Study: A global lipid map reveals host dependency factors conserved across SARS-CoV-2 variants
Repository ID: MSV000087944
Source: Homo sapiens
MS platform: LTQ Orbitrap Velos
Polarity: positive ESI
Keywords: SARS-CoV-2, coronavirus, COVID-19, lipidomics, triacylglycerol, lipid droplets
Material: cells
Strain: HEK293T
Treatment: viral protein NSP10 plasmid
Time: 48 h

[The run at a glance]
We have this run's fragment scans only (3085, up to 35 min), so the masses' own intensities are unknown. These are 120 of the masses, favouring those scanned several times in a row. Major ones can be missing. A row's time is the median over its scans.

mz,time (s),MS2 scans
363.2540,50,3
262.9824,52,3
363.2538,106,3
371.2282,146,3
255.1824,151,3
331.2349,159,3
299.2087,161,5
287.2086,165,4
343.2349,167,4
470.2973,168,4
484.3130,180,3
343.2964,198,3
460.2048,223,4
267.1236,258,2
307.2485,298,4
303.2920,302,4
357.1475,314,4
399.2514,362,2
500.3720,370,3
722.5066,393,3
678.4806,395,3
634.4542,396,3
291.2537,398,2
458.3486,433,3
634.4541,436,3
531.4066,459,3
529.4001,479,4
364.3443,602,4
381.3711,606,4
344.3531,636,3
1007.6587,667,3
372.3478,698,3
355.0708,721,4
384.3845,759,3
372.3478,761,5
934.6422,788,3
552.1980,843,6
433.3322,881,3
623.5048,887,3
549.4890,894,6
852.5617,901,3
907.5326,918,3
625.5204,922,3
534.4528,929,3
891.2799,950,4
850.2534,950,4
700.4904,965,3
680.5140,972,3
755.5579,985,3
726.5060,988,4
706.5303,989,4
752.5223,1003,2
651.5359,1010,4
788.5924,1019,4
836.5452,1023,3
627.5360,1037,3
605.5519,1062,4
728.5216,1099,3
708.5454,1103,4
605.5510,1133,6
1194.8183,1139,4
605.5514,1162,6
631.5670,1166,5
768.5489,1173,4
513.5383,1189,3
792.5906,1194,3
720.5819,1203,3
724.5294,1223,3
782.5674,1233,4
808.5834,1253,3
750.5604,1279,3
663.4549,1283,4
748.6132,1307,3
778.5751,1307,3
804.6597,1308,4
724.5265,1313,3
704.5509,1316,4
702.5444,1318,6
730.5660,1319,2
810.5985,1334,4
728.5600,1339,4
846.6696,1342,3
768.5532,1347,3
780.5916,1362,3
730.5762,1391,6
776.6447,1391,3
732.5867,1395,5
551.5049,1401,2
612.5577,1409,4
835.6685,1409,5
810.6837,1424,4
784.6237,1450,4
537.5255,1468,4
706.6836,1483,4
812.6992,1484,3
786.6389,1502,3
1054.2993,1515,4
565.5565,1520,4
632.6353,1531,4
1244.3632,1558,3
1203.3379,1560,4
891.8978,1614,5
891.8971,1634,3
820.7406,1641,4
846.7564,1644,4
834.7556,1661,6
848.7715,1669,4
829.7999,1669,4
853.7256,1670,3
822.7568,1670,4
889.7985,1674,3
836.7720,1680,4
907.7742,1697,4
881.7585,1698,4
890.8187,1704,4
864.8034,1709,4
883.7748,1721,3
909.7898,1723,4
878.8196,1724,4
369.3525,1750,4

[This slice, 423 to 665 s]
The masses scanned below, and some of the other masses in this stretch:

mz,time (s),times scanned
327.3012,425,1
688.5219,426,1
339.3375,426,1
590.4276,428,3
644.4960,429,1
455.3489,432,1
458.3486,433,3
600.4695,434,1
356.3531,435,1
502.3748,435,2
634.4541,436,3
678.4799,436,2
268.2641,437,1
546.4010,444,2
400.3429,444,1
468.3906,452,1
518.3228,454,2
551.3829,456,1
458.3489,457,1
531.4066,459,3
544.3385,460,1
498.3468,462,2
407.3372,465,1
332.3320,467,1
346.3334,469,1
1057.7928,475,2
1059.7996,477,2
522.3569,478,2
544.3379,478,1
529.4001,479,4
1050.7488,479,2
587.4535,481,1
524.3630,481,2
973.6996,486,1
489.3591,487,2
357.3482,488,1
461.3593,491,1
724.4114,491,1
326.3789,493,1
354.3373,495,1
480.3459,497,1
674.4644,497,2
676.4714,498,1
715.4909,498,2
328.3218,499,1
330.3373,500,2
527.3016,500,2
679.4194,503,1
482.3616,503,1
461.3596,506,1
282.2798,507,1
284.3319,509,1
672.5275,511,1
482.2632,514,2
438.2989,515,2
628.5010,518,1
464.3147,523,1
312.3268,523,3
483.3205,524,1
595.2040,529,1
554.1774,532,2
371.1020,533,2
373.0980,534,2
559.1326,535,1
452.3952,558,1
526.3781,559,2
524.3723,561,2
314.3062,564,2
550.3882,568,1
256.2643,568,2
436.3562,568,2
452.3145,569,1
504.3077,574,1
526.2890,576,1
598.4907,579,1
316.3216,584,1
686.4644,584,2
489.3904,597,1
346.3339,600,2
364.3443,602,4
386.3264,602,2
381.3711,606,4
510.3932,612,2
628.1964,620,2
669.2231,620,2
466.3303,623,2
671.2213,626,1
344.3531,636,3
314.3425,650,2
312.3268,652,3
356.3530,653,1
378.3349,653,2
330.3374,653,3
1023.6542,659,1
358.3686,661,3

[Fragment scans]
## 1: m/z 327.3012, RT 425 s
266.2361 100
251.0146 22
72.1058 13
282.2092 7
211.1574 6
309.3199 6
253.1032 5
Best ion formula, uncertain: C19H39N2O2+.

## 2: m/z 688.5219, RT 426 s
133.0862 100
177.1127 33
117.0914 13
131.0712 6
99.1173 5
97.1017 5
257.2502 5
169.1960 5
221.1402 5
Tentatively CCCCCCCCCCCCOCCOCCOCCOCCOCCOCCOCCOCCOCCOCCOCCO or a related isomer (C34H70O12, [M+NH4]+). Class: Organooxygen compounds.
Annotated peaks: 177.1127 = C8H17O4+ | 169.1960 = C12H25+ | 133.0862 = C6H13O3+ | 131.0712 = C6H11O3+ | 117.0914 = C6H13O2+ | 99.1173 = C7H15+ | 97.1017 = C7H13+

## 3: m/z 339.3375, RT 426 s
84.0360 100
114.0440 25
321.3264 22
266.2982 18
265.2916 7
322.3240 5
Best ion formula, uncertain: C21H43N2O+. A better scan would help confirm this. Much of the strong signal is not assigned to this ion.

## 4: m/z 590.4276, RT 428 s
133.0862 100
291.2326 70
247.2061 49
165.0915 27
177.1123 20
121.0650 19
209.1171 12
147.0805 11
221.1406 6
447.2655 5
Tentatively CCCCCCCCCc1ccc(OCCOCCOCCOCCOCCOCCOCCOCCO)cc1 or a related isomer (C31H56O9, [M+NH4]+).
Ranked candidates for C31H56O9 [M+NH4]+: 0.29 CCCCCCCCCc1ccc(OCCOCCOCCOCCOCCOCCOCCOCCO)cc1 | 0.04 CCC(C)CCC(CC)c1ccc(OCCOCCOCCOCCOCCOCCOCCOCCO)cc1 | 0.04 CCCCCCC(C)(C)c1ccc(OCCOCCOCCOCCOCCOCCOCCOCCO)cc1 | 0.03 CCCCC(CCCC)c1ccc(OCCOCCOCCOCCOCCOCCOCCOCCO)cc1 | 0.60 something else
Annotated peaks: 291.2326 = C19H31O2+ | 247.2061 = C17H27O+ | 209.1171 = C12H17O3+ | 165.0915 = C10H13O2+ | 147.0805 = C10H11O+ | 121.0650 = C8H9O+

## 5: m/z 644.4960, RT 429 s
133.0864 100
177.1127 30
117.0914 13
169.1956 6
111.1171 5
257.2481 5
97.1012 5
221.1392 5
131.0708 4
Tentatively CCCCCCCCCCCCOCCOCCOCCOCCOCCOCCOCCOCCOCCOCCO or a related isomer (C32H66O11, [M+NH4]+). Class: Organooxygen compounds.
Annotated peaks: 257.2481 = C16H33O2+ | 221.1392 = C10H21O5+ | 177.1127 = C8H17O4+ | 169.1956 = C12H25+ | 133.0864 = C6H13O3+ | 131.0708 = C6H11O3+ | 117.0914 = C6H13O2+ | 111.1171 = C8H15+ | 97.1012 = C7H13+

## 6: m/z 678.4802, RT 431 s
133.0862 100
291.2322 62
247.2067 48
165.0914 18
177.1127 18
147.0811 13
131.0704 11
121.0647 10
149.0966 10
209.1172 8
Tentatively CCCCCCCCCc1ccc(OCCOCCOCCOCCOCCOCCOCCOCCOCCOCCO)cc1 or a related isomer (C35H64O11, [M+NH4]+). Class: Phenol ethers.
Ranked candidates for C35H64O11 [M+NH4]+: 0.34 CCCCCCCCCc1ccc(OCCOCCOCCOCCOCCOCCOCCOCCOCCOCCO)cc1 | 0.06 CC(C)CC(C)CC(C)c1ccc(OCCOCCOCCOCCOCCOCCOCCOCCOCCOCCO)cc1 | 0.06 CCC(C)CCC(CC)c1ccc(OCCOCCOCCOCCOCCOCCOCCOCCOCCOCCO)cc1 | 0.04 CCCCCCC(C)(C)c1ccc(OCCOCCOCCOCCOCCOCCOCCOCCOCCOCCO)cc1 | 0.03 CC(C)CCCCCCc1ccc(OCCOCCOCCOCCOCCOCCOCCOCCOCCOCCO)cc1 | 0.47 something else
Annotated peaks: 291.2322 = C19H31O2+ | 247.2067 = C17H27O+ | 209.1172 = C12H17O3+ | 177.1127 = C8H17O4+ | 165.0914 = C10H13O2+ | 149.0966 = C10H13O+ | 147.0811 = C10H11O+ | 133.0862 = C6H13O3+ | 131.0704 = C6H11O3+ | 121.0647 = C8H9O+

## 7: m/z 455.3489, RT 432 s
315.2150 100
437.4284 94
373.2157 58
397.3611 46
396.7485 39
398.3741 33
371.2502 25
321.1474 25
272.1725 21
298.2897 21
Best ion formula, uncertain: C25H47N2O5+. A better scan would help confirm this. Much of the strong signal is not assigned to this ion.

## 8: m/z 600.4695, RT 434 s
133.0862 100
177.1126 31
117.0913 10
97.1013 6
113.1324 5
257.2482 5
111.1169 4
Likely Polidocanol, CCCCCCCCCCCCOCCOCCOCCOCCOCCOCCOCCOCCOCCO or a close isomer (C30H62O10, [M+NH4]+). Class: Organooxygen compounds.
Annotated peaks: 257.2482 = C16H33O2+ | 177.1126 = C8H17O4+ | 133.0862 = C6H13O3+ | 117.0913 = C6H13O2+ | 113.1324 = C8H17+ | 111.1169 = C8H15+ | 97.1013 = C7H13+

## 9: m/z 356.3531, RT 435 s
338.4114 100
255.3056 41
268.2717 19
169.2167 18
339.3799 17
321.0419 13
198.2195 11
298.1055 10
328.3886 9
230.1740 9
Best ion formula, uncertain: C22H46NO2+. Much of the strong signal is not assigned to this ion.

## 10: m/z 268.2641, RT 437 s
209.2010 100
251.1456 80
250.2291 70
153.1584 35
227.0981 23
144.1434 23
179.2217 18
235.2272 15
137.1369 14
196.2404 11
Best ion formula, uncertain: C17H34NO+. A better scan would help confirm this. Much of the strong signal is not assigned to this ion.

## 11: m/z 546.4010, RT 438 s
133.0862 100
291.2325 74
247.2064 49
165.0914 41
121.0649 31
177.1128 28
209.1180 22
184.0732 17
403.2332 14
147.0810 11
Tentatively CCCCCCCCCc1ccc(OCCOCCOCCOCCOCCOCCOCCO)cc1 or a related isomer (C29H52O8, [M+NH4]+).
Ranked candidates for C29H52O8 [M+NH4]+: 0.21 CCCCCCCCCc1ccc(OCCOCCOCCOCCOCCOCCOCCO)cc1 | 0.17 CCCCCCC(C)(C)c1ccc(OCCOCCOCCOCCOCCOCCOCCO)cc1 | 0.62 something else
Annotated peaks: 403.2332 = C20H35O8+ | 291.2325 = C19H31O2+ | 247.2064 = C17H27O+ | 209.1180 = C12H17O3+ | 165.0914 = C10H13O2+ | 147.0810 = C10H11O+ | 121.0649 = C8H9O+

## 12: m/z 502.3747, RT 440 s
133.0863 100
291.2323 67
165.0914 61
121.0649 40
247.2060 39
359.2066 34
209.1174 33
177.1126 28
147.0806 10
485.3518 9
Tentatively CCCCCCCCCc1ccc(OCCOCCOCCOCCOCCOCCO)cc1 or a related isomer (C27H48O7, [M+NH4]+). Class: Benzene and substituted derivatives.
Ranked candidates for C27H48O7 [M+NH4]+: 0.37 CCCCCCCCCc1ccc(OCCOCCOCCOCCOCCOCCO)cc1 | 0.29 CCCCCCC(C)(C)c1ccc(OCCOCCOCCOCCOCCOCCO)cc1 | 0.04 CCC(C)CCC(CC)c1ccc(OCCOCCOCCOCCOCCOCCO)cc1 | 0.30 something else
Annotated peaks: 359.2066 = C18H31O7+ | 247.2060 = C17H27O+ | 209.1174 = C12H17O3+ | 165.0914 = C10H13O2+ | 147.0806 = C10H11O+ | 121.0649 = C8H9O+

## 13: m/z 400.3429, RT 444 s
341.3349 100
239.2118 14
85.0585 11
The ion is C23H46NO4+. Much of the strong signal is not assigned to this ion.

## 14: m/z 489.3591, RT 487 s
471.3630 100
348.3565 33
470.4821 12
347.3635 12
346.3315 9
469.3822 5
The ion is C30H49O5+. A better scan would help confirm this. Much of the strong signal is not assigned to this ion.

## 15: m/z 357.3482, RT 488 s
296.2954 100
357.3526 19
C21H45N2O2+; most likely C21H44N2O2 as [M+H]+. No structure assigned.
Annotated peaks: 357.3526 = C21H45N2O2+ (precursor) | 296.2954 = C19H38NO+

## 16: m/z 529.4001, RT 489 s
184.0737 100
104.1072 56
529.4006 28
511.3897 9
Tentative formulas, best first: C32H53N2O4+, score 0.79. The first would be C32H52N2O4 as [M+H]+. If C32H53N2O4+: peaks explained: 511.3897 C32H51N2O3+, 104.1072 C5H14NO+.

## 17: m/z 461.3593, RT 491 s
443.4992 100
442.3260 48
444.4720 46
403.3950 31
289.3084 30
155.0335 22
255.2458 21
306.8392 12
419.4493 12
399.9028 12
Best ion formula, uncertain: C24H49N2O6+. Another ion of the same compound would help confirm this. Much of the strong signal is not assigned to this ion.

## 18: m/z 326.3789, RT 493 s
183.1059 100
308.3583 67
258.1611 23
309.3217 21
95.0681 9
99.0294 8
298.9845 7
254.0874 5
Best ion formula, uncertain: C22H48N+. Much of the strong signal is not assigned to this ion.

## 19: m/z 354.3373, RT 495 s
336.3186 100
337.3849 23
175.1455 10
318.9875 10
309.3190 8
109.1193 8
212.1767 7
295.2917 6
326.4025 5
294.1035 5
Best ion formula, uncertain: C22H44NO2+. Much of the strong signal is not assigned to this ion.

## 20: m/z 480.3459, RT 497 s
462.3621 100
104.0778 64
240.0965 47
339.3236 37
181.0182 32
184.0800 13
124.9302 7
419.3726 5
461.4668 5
Best ion formula, uncertain: C24H51NO6P+. Much of the strong signal is not assigned to this ion.

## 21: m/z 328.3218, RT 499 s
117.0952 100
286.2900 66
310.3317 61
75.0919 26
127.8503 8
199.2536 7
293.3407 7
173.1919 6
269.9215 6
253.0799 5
Best ion formula, uncertain: C20H42NO2+. Much of the strong signal is not assigned to this ion.

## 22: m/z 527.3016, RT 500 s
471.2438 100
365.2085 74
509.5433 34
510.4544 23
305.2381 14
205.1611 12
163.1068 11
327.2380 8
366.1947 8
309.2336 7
Best ion formula, uncertain: C31H43O7+. A better scan would help confirm this. Much of the strong signal is not assigned to this ion.

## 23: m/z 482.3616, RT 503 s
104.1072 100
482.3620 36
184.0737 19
Probably LPC O-16:0, C24H52NO6P, as [M+H]+.
Annotated peaks: 482.3620 = C24H53NO6P+ (precursor) | 184.0737 = C5H15NO4P+ | 104.1072 = C5H14NO+

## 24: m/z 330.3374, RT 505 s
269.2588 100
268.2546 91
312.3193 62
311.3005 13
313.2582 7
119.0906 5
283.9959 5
Best ion formula, uncertain: C20H44NO2+. Much of the strong signal is not assigned to this ion.

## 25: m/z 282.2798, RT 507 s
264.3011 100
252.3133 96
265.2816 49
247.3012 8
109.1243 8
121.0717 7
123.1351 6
Best ion formula, uncertain: C18H36NO+. A better scan would help confirm this. Much of the strong signal is not assigned to this ion.

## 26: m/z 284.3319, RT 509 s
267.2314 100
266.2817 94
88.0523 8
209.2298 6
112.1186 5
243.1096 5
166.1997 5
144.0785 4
Best ion formula, uncertain: C19H42N+. Much of the strong signal is not assigned to this ion.

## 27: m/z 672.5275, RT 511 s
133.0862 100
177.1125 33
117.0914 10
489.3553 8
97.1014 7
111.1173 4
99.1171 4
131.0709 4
Tentatively CCCCCCCCCCCCCCOCCOCCOCCOCCOCCOCCOCCOCCOCCOCCO or a related isomer (C34H70O11, [M+NH4]+). Class: Organooxygen compounds.
Ranked candidates for C34H70O11 [M+NH4]+: 0.48 CCCCCCCCCCCCCCOCCOCCOCCOCCOCCOCCOCCOCCOCCOCCO | 0.52 something else
Annotated peaks: 177.1125 = C8H17O4+ | 133.0862 = C6H13O3+ | 131.0709 = C6H11O3+ | 117.0914 = C6H13O2+ | 111.1173 = C8H15+ | 99.1171 = C7H15+ | 97.1014 = C7H13+

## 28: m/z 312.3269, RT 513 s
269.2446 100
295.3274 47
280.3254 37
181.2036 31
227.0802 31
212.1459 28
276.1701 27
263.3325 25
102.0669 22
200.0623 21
The ion is C20H42NO+. A better scan would help confirm this. Much of the strong signal is not assigned to this ion.

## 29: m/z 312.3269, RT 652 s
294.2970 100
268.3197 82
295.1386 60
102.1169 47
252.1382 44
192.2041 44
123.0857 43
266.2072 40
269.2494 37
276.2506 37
Best ion formula, uncertain: C20H42NO+. A better scan would help confirm this. Much of the strong signal is not assigned to this ion.

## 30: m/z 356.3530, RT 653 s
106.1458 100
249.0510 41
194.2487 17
The ion is C22H46NO2+.

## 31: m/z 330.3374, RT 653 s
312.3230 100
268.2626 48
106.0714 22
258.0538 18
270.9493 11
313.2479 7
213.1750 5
Best ion formula, uncertain: C20H44NO2+.

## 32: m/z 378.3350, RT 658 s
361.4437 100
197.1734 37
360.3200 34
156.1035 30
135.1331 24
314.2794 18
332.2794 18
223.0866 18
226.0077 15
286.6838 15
The ion is C22H45NNaO2+. Another ion of the same compound would help confirm this. Much of the strong signal is not assigned to this ion.

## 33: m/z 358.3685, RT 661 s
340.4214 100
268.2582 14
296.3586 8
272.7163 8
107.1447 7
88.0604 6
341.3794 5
Best ion formula, uncertain: C22H48NO2+.

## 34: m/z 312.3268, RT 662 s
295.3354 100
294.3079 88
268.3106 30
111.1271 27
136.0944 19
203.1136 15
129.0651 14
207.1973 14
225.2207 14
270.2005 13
Best ion formula, uncertain: C20H42NO+. Much of the strong signal is not assigned to this ion.

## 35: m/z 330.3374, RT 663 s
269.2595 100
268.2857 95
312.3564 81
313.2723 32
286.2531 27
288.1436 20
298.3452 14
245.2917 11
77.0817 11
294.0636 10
Best ion formula, uncertain: C20H44NO2+. Much of the strong signal is not assigned to this ion.

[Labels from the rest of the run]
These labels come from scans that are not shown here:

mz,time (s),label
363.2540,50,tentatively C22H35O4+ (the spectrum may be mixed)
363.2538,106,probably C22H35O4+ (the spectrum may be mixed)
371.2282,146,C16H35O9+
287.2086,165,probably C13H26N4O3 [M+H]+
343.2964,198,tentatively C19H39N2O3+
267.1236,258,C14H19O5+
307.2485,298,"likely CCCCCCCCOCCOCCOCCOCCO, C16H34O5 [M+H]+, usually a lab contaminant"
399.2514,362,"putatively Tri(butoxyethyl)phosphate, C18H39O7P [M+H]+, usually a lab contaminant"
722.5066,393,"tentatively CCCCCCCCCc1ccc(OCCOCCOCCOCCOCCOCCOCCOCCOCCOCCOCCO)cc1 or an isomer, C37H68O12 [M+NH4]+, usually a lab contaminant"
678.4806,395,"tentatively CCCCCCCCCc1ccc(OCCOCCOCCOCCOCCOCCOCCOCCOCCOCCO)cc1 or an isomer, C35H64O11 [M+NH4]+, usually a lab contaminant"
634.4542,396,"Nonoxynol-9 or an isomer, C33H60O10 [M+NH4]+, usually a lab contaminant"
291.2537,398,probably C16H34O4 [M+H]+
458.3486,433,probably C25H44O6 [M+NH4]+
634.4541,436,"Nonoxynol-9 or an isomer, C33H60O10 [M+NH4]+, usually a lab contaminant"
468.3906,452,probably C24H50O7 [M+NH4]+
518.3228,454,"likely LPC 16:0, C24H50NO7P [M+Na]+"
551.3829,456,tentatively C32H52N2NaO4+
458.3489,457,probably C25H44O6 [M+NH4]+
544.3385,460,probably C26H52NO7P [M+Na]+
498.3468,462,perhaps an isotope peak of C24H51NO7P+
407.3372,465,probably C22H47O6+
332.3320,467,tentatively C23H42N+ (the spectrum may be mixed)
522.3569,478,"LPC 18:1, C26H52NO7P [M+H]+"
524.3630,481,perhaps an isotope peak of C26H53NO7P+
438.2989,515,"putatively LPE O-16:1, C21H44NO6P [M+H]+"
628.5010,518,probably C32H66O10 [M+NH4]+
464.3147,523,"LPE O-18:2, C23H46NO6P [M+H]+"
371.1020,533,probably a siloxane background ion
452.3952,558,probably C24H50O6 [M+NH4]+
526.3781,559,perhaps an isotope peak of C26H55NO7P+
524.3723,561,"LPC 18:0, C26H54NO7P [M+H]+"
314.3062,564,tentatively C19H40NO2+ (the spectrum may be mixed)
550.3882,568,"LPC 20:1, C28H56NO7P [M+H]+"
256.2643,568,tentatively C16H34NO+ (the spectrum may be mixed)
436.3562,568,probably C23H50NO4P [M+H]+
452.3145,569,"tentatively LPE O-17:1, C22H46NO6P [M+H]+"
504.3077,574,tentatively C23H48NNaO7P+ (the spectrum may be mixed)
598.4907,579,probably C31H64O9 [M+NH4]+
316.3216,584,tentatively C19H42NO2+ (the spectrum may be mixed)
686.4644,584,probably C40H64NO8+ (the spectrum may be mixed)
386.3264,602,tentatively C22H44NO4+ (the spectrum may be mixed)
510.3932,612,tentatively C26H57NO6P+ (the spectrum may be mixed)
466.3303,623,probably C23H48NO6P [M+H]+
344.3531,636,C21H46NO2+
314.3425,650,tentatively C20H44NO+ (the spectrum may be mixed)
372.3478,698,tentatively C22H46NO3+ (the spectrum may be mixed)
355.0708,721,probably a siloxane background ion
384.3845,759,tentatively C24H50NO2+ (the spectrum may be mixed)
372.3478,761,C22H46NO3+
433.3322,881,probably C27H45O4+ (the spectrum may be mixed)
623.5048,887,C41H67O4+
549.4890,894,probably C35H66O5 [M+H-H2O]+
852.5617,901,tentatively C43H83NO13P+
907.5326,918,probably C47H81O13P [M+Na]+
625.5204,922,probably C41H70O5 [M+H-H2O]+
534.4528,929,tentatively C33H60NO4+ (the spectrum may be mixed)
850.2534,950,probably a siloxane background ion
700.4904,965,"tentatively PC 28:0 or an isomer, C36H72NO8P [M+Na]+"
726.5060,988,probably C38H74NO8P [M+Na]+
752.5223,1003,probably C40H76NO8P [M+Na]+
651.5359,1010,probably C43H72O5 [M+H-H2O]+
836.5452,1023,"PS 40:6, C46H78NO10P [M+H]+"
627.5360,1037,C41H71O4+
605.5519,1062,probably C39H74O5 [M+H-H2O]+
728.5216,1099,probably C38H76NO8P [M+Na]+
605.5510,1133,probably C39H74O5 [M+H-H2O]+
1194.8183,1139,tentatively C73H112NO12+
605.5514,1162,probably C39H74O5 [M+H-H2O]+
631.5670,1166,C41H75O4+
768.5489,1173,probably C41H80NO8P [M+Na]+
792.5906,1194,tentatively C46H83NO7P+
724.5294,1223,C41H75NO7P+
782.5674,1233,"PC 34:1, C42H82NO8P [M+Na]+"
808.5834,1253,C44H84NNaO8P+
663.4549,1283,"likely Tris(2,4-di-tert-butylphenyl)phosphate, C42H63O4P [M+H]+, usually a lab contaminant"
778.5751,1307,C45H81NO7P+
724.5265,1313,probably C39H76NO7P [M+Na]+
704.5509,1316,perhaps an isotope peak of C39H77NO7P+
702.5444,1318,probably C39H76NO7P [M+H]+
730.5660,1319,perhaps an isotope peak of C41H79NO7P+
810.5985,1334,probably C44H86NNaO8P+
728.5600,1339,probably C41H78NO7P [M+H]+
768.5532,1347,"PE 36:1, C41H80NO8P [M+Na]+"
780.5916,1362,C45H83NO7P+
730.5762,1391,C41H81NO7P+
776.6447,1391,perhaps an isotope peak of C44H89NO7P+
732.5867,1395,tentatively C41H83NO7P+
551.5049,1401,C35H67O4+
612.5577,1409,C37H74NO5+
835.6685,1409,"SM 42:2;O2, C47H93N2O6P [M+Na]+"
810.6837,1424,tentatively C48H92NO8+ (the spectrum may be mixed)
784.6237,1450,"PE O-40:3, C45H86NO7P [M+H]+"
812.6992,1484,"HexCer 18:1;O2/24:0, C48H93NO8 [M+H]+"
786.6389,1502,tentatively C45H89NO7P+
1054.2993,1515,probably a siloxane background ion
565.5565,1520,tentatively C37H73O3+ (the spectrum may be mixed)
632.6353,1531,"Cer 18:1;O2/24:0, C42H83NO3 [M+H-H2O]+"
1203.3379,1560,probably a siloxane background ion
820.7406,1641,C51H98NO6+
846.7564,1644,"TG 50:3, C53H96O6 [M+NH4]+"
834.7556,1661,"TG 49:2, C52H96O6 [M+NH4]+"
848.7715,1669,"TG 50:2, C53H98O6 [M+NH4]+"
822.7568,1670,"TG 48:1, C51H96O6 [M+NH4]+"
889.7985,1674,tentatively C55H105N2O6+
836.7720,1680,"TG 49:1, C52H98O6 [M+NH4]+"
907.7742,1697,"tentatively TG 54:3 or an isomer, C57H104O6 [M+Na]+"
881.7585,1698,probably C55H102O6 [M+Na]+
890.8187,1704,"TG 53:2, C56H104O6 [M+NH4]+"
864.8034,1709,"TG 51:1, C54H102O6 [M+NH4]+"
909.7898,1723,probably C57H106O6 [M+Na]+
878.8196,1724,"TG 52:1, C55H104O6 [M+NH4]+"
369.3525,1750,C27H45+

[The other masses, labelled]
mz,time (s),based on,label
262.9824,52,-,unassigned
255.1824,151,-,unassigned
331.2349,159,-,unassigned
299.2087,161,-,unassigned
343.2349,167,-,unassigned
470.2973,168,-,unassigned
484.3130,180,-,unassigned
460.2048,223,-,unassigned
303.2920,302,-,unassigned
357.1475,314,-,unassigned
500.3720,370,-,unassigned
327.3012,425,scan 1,tentatively C19H39N2O2+
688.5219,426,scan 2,"tentatively CCCCCCCCCCCCOCCOCCOCCOCCOCCOCCOCCOCCOCCOCCOCCO or an isomer, C34H70O12 [M+NH4]+, usually a lab contaminant"
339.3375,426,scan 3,tentatively C21H43N2O+ (the spectrum may be mixed)
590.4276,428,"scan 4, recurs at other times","tentatively CCCCCCCCCc1ccc(OCCOCCOCCOCCOCCOCCOCCOCCO)cc1 or an isomer, C31H56O9 [M+NH4]+, usually a lab contaminant (perhaps background, or a peak's tail)"
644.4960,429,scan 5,"tentatively CCCCCCCCCCCCOCCOCCOCCOCCOCCOCCOCCOCCOCCOCCO or an isomer, C32H66O11 [M+NH4]+, usually a lab contaminant"
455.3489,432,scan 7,tentatively C25H47N2O5+ (the spectrum may be mixed)
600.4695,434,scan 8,"likely Polidocanol or an isomer, C30H62O10 [M+NH4]+, usually a lab contaminant"
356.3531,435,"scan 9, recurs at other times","tentatively C22H46NO2+ (the spectrum may be mixed) (perhaps background, or a peak's tail)"
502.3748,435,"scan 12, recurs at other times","tentatively CCCCCCCCCc1ccc(OCCOCCOCCOCCOCCOCCO)cc1 or an isomer, C27H48O7 [M+NH4]+, usually a lab contaminant (perhaps background, or a peak's tail)"
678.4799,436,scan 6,"tentatively CCCCCCCCCc1ccc(OCCOCCOCCOCCOCCOCCOCCOCCOCCOCCO)cc1 or an isomer, C35H64O11 [M+NH4]+, usually a lab contaminant"
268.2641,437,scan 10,tentatively C17H34NO+ (the spectrum may be mixed)
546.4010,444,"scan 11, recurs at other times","tentatively CCCCCCCCCc1ccc(OCCOCCOCCOCCOCCOCCOCCO)cc1 or an isomer, C29H52O8 [M+NH4]+, usually a lab contaminant (perhaps background, or a peak's tail)"
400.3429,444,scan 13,probably C23H46NO4+ (the spectrum may be mixed)
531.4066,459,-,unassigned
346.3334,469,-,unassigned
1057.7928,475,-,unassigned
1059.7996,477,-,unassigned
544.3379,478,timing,probably [M+Na]+ of the molecule that gives 522.3569 (LPC 18:1)
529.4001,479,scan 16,unassigned
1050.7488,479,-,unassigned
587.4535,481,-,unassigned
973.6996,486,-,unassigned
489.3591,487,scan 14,probably C30H49O5+ (the spectrum may be mixed)
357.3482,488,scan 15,probably C21H44N2O2 [M+H]+
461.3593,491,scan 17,tentatively C24H49N2O6+ (the spectrum may be mixed)
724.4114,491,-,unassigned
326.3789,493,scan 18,tentatively C22H48N+ (the spectrum may be mixed)
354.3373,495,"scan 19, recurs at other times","tentatively C22H44NO2+ (the spectrum may be mixed) (perhaps background, or a peak's tail)"
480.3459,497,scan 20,tentatively C24H51NO6P+ (the spectrum may be mixed)
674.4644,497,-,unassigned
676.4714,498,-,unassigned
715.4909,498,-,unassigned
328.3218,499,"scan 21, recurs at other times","tentatively C20H42NO2+ (the spectrum may be mixed) (perhaps background, or a peak's tail)"
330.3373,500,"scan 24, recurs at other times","tentatively C20H44NO2+ (the spectrum may be mixed) (perhaps background, or a peak's tail)"
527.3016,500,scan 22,tentatively C31H43O7+ (the spectrum may be mixed)
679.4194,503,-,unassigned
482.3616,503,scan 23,"likely LPC O-16:0, C24H52NO6P [M+H]+"
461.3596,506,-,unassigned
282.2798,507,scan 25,tentatively C18H36NO+ (the spectrum may be mixed)
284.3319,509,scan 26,tentatively C19H42N+ (the spectrum may be mixed)
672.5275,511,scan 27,"tentatively CCCCCCCCCCCCCCOCCOCCOCCOCCOCCOCCOCCOCCOCCOCCO or an isomer, C34H70O11 [M+NH4]+, usually a lab contaminant"
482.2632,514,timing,probably [M+2Na-H]+ of the molecule that gives 438.2989 (putatively LPE O-16:1)
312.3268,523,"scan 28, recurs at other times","probably C20H42NO+ (the spectrum may be mixed) (perhaps background, or a peak's tail)"
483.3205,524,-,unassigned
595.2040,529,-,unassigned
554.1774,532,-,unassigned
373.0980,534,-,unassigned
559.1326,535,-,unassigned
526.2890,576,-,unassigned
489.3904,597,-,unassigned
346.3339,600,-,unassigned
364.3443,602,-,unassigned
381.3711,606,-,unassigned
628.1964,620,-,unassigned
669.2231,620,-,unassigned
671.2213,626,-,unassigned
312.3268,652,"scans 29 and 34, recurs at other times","tentatively C20H42NO+ (the spectrum may be mixed) (perhaps background, or a peak's tail)"
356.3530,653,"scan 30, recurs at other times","probably C22H46NO2+ (perhaps background, or a peak's tail)"
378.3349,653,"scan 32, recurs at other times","probably C22H45NNaO2+ (the spectrum may be mixed) (perhaps background, or a peak's tail)"
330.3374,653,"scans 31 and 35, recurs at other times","tentatively C20H44NO2+ (perhaps background, or a peak's tail)"
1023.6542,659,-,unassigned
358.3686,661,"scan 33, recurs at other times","tentatively C22H48NO2+ (perhaps background, or a peak's tail)"
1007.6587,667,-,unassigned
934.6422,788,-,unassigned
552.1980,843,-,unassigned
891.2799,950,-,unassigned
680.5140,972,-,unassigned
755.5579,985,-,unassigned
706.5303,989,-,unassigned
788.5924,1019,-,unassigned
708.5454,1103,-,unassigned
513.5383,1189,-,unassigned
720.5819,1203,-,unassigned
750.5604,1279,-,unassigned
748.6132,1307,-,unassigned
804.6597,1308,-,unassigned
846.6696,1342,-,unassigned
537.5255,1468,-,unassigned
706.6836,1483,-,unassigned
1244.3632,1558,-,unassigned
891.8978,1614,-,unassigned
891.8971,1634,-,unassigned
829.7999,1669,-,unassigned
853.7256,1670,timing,probably [M+Na]+ of the molecule that gives 848.7715 (TG 50:2)
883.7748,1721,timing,probably [M+Na]+ of the molecule that gives 878.8196 (TG 52:1)

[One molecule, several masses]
- At 478 s, 2 masses probably come from one molecule, LPC 18:1 (C26H52NO7P): 522.3569 [M+H]+ and 544.3379 [M+Na]+.
- At 515 s, 2 masses probably come from one molecule, putatively LPE O-16:1 (C21H44NO6P): 438.2989 [M+H]+ and 482.2632 [M+2Na-H]+.
- At 1669 s, 2 masses probably come from one molecule, TG 50:2 (C53H98O6): 848.7715 [M+NH4]+ and 853.7256 [M+Na]+.
- At 1724 s, 2 masses probably come from one molecule, TG 52:1 (C55H104O6): 878.8196 [M+NH4]+ and 883.7748 [M+Na]+.